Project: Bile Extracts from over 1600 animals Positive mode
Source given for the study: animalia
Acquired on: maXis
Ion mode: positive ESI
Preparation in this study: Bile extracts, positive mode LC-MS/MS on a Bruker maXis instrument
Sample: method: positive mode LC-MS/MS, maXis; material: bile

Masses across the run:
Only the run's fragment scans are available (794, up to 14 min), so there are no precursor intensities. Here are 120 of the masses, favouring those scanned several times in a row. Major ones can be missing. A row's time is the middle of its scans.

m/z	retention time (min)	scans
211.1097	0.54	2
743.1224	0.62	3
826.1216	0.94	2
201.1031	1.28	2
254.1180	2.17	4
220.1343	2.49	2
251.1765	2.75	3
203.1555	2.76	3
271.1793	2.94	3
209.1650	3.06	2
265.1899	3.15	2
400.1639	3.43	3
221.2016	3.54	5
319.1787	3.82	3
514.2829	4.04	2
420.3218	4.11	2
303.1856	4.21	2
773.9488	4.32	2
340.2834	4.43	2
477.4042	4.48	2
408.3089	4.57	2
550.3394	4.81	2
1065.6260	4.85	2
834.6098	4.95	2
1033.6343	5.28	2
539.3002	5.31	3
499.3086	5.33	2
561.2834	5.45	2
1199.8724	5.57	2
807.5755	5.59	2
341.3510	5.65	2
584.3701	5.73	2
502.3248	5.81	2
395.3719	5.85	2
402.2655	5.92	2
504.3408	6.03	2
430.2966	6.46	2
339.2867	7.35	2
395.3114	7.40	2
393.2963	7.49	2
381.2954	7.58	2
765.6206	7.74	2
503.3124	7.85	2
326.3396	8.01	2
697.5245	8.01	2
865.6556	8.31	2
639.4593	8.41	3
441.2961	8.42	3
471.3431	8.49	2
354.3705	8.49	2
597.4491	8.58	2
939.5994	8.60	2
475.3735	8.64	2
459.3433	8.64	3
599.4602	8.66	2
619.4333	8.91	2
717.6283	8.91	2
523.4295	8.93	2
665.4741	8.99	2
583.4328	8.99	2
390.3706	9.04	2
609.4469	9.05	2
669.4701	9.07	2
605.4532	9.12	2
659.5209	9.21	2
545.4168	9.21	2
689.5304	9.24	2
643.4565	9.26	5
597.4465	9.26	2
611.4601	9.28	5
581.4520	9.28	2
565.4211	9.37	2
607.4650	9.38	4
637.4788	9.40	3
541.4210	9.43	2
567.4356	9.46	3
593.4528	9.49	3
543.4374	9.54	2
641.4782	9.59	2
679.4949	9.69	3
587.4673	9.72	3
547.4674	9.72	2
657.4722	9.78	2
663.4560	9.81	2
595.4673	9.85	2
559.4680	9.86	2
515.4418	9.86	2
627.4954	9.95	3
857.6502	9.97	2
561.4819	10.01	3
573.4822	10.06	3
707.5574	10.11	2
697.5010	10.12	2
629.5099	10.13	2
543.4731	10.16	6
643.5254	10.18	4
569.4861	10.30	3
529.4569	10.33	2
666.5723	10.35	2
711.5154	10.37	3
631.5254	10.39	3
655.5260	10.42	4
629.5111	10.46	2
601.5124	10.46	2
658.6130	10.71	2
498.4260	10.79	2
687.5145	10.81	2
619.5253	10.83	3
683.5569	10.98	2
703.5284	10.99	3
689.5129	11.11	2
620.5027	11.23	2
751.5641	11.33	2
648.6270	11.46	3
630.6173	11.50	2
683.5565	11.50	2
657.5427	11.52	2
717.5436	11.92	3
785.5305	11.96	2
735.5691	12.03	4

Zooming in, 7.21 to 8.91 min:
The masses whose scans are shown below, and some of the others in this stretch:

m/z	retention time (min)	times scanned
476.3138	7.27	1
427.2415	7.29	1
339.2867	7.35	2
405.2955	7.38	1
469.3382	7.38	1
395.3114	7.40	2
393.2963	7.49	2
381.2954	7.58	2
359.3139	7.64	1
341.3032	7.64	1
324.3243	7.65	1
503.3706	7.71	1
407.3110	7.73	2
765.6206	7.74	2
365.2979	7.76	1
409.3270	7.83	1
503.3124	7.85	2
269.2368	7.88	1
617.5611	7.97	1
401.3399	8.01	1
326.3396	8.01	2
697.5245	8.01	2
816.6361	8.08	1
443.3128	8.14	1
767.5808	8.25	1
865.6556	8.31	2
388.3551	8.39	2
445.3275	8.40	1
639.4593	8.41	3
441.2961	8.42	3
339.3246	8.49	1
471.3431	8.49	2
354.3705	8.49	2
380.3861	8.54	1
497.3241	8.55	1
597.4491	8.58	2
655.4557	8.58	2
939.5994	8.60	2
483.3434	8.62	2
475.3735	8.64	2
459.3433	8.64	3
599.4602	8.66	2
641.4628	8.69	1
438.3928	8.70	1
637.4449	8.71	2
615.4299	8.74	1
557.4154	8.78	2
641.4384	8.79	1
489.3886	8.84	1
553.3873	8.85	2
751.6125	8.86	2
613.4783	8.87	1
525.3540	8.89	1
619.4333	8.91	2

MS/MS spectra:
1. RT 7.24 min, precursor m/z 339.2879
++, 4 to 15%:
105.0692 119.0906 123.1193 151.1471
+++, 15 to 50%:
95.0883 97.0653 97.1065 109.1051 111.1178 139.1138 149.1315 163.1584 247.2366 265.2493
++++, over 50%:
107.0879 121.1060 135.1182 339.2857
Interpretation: By mass alone: 139.1138 C9H15O+, 135.1182 C10H15+, 111.1178 C8H15+.

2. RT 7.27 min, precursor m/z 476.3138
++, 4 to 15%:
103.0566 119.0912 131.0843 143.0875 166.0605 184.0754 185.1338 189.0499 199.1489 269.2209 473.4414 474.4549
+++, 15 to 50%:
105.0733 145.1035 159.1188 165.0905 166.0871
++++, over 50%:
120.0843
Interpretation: Composition C31H42NO3+; not identified further. Much of the strong signal is not assigned to this ion.

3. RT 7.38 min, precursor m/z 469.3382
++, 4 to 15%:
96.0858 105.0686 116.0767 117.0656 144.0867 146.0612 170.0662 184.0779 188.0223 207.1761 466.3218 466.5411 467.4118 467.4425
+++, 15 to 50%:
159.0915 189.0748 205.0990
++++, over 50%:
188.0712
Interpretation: Likely the lipid FA 18:1 amide of tryptophan (C29H44N2O3, [M+H]+).
Peak assignments: 105.0686 = C8H9+; 117.0656 = C4H9N2O2+; 146.0612 = C9H8NO+; 159.0915 = C10H11N2+; 184.0779 = C12H10NO+; 188.0712 = C11H10NO2+; 205.0990 = C11H13N2O2+; 207.1761 = C14H23O+

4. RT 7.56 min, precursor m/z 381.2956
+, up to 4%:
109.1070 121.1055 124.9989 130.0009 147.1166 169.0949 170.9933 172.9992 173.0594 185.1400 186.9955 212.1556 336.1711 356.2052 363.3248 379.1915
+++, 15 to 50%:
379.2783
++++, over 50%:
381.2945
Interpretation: Composition C21H42NaO4+; not identified further. This ion alone may not settle the call.

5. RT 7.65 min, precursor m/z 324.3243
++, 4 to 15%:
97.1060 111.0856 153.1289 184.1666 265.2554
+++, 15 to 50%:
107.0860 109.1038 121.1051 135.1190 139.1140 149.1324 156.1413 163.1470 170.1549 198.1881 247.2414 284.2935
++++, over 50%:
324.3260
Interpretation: Ion formula probably C21H42NO+.

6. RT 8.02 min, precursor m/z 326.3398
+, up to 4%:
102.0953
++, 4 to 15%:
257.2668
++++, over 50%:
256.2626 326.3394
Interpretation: Ion C21H44NO+, likely [M+H]+ of C21H43NO; structure open. Likely class: Fatty Acyls.
Structure candidates for C21H43NO [M+H]+, most likely first: amylamine-C16:0, CCCCCCCCCCCCCCCC(=O)NCCCCC 16%; N-(3-methylbutyl)hexadecanamide, CCCCCCCCCCCCCCCC(=O)NCCC(C)C 10%; CCCCCCCCCCCCCCCC(=O)NCC(C)CC (in silico) 6%; not listed 68%
Peak assignments: 256.2626 = C16H34NO+ (C5H10 lost); 326.3394 = C21H44NO+ (precursor)

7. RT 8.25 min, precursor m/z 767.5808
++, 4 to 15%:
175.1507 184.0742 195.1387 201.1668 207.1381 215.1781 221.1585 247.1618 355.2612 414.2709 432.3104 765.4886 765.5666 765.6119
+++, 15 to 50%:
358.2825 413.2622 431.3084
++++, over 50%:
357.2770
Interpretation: [M+H]+ of C48H78O7; a weak lead is CC(CCC(=O)OC1CCC2(C)C(C1)CC(O)C1C2CCC2(C)C(C(C)CCC(=O)O)CCC12)C1CCC2C3C(O)CC4CC(O)CCC4(C)C3CCC12C or something close to it. Likely class: Steroids and steroid derivatives.
Peak assignments: 195.1387 = C12H19O2+; 207.1381 = C13H19O2+; 215.1781 = C16H23+; 355.2612 = C24H35O2+; 357.2770 = C24H37O2+

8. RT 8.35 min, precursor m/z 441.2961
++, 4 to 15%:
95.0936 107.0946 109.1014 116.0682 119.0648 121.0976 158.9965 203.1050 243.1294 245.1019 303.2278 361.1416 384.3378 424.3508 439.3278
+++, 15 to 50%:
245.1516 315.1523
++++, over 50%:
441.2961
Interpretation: Composition C26H42NaO4+; not identified further. A better scan would help confirm this.

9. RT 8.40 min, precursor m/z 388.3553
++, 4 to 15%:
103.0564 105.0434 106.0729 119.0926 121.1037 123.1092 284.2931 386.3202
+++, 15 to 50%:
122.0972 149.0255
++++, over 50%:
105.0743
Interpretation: Ion formula probably C26H46NO+. A better scan would help confirm this. Much of the strong signal is not assigned to this ion.

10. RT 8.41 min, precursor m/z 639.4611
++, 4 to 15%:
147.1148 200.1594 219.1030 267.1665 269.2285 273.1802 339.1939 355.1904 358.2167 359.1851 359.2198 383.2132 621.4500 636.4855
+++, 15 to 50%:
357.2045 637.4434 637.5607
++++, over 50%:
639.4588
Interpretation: Mass differences fit H2O to 621.4500.

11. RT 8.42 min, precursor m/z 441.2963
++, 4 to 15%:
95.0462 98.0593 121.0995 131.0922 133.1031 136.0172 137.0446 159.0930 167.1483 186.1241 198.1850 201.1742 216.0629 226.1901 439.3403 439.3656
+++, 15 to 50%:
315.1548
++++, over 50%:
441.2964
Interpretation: Composition C26H42NaO4+; not identified further. A better scan would help confirm this.

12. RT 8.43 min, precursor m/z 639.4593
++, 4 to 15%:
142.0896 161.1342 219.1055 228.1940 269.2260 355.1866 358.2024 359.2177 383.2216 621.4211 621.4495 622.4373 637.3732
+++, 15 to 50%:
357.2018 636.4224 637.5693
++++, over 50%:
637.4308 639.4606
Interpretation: Mass differences fit NH3 to 622.4373, H2O to 621.4495.

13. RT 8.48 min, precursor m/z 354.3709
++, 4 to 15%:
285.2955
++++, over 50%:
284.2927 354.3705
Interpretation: Ion C23H48NO+, likely [M+H]+ of C23H47NO; structure open. Likely class: Fatty Acyls.
Peak assignments: 284.2927 = C18H38NO+ (C5H10 lost); 354.3705 = C23H48NO+ (precursor)

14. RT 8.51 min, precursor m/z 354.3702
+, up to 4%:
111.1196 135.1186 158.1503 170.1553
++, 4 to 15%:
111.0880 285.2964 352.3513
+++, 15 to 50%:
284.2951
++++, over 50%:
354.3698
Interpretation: [M+H]+ of C23H47NO; a weak lead is amylamine-C18:0, CCCCCCCCCCCCCCCCCC(=O)NCCCCC or something close to it. A better scan would help confirm this.
Structure candidates for C23H47NO [M+H]+, most likely first: amylamine-C18:0, CCCCCCCCCCCCCCCCCC(=O)NCCCCC 6%; N-dodecylundecanamide, CCCCCCCCCCCCNC(=O)CCCCCCCCCC 3%; N-(3-methylbutyl)octadecanamide, CCCCCCCCCCCCCCCCCC(=O)NCCC(C)C 3%; not listed 88%
Peak assignments: 135.1186 = C10H15+; 170.1553 = C10H20NO+ (C13H28 lost); 284.2951 = C18H38NO+ (C5H10 lost); 354.3698 = C23H48NO+ (precursor)

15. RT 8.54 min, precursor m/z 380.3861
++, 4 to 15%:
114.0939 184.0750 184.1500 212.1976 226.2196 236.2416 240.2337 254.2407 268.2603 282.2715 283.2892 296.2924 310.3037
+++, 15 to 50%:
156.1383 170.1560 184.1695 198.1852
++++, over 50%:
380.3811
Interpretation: By mass alone: 170.1560 C10H20NO+. Formula candidates: C25H50NO+ 0.30.

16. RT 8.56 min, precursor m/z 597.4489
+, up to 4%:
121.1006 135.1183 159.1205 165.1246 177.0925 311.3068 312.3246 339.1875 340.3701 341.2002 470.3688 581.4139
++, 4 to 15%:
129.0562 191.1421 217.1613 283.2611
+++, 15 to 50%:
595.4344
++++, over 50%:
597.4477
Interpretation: By mass alone: 135.1183 C10H15+.

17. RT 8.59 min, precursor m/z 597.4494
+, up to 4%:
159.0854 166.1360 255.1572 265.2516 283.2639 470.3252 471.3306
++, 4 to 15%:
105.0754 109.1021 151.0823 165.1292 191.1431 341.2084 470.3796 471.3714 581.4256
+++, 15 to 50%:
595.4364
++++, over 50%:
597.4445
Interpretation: By mass alone: 165.1292 C11H17O+, 109.1021 C8H13+.

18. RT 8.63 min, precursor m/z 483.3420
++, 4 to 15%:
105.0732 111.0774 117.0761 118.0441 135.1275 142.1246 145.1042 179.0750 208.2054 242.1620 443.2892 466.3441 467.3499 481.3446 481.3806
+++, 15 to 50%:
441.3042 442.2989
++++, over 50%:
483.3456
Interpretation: Ion formula probably C26H47N2O6+. This ion alone may not settle the call.

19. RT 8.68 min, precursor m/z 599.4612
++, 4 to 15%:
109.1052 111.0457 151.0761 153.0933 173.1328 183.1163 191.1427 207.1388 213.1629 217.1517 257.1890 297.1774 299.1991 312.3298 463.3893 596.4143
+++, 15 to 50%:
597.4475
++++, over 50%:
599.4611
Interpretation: Ion formula probably C36H64NaO5+. A better scan would help confirm this.

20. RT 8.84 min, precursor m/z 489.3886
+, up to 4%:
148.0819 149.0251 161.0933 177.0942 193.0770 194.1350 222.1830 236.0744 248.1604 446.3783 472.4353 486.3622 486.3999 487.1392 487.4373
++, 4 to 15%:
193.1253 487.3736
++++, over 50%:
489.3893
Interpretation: No annotation.

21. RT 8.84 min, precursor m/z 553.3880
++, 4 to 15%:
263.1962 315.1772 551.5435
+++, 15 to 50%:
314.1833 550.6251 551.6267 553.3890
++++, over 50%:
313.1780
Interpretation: Ion formula probably C30H58NaO5S+.
Structure candidates for C30H58O5S [M+Na]+, most likely first: Didodecyl 3,3'-sulphinylbispropionate, CCCCCCCCCCCCOC(=O)CC[S+]([O-])CCC(=O)OCCCCCCCCCCCC 37%; not listed 63%
Peak assignments: 263.1962 = C15H28NaO2+; 313.1780 = C15H30NaO3S+; 553.3890 = C30H58NaO5S+ (precursor)

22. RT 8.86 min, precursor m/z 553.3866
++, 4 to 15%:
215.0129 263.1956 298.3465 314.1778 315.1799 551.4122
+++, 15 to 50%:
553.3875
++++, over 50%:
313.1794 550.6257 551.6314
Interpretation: Composition C30H58NaO5S+; not identified further. This ion alone may not settle the call. Much of the strong signal is not assigned to this ion.

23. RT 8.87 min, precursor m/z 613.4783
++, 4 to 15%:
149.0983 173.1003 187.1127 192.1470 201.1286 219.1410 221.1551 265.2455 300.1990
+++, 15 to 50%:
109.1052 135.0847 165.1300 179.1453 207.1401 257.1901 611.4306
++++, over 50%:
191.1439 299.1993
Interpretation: Ion formula probably C37H66NaO5+. This ion alone may not settle the call.
Peak assignments: 179.1453 = C12H19O+; 187.1127 = C13H15O+; 191.1439 = C13H19O+; 201.1286 = C14H17O+; 207.1401 = C13H19O2+; 221.1551 = C14H21O2+

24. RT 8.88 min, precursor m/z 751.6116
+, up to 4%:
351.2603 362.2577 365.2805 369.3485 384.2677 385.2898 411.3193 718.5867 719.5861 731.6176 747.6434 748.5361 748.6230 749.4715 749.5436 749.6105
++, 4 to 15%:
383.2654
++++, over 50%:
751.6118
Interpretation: Mass differences fit CH4O to 719.5861.

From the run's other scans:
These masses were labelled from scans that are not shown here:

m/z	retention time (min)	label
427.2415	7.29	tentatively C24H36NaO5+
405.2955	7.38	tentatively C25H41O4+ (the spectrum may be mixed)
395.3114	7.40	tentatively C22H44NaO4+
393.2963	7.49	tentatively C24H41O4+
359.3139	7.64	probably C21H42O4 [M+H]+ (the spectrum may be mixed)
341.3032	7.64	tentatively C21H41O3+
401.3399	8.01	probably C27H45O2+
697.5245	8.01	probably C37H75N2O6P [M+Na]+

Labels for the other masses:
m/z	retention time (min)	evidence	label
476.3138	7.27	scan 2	probably C31H42NO3+ (the spectrum may be mixed)
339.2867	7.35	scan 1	unassigned
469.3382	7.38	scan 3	likely FA 18:1 amide of tryptophan, C29H44N2O3 [M+H]+
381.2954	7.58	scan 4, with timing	probably [M+Na]+ of the molecule that gives 359.3139 (C21H42O4)
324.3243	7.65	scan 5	tentatively C21H42NO+
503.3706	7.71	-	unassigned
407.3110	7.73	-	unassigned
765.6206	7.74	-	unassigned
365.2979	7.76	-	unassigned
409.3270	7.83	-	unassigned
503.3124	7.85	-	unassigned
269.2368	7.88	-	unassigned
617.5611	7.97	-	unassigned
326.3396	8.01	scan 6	probably C21H43NO [M+H]+
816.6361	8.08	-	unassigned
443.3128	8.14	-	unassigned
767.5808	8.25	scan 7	tentatively CC(CCC(=O)OC1CCC2(C)C(C1)CC(O)C1C2CCC2(C)C(C(C)CCC(=O)O)CCC12)C1CCC2C3C(O)CC4CC(O)CCC4(C)C3CCC12C or an isomer, C48H78O7 [M+H]+
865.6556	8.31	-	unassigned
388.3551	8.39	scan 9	tentatively C26H46NO+ (the spectrum may be mixed)
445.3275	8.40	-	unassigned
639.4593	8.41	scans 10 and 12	unassigned
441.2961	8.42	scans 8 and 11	probably C26H42NaO4+
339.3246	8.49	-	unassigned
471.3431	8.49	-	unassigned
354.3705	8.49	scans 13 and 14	tentatively amylamine-C18:0 or an isomer, C23H47NO [M+H]+
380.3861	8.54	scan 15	unassigned
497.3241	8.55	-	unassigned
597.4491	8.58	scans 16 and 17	unassigned
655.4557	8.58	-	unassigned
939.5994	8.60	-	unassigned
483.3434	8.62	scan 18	tentatively C26H47N2O6+
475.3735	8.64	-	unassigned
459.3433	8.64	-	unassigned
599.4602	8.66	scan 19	tentatively C36H64NaO5+
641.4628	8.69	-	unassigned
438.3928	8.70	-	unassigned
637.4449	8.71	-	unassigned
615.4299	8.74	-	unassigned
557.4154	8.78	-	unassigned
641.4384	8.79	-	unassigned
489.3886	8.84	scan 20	unassigned
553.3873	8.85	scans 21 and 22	tentatively C30H58NaO5S+
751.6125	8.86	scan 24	unassigned
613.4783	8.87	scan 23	tentatively C37H66NaO5+
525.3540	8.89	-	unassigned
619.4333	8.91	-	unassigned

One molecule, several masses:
- At 7.64 min, 2 masses probably come from one molecule, C21H42O4: 359.3139 [M+H]+ and 381.2954 [M+Na]+.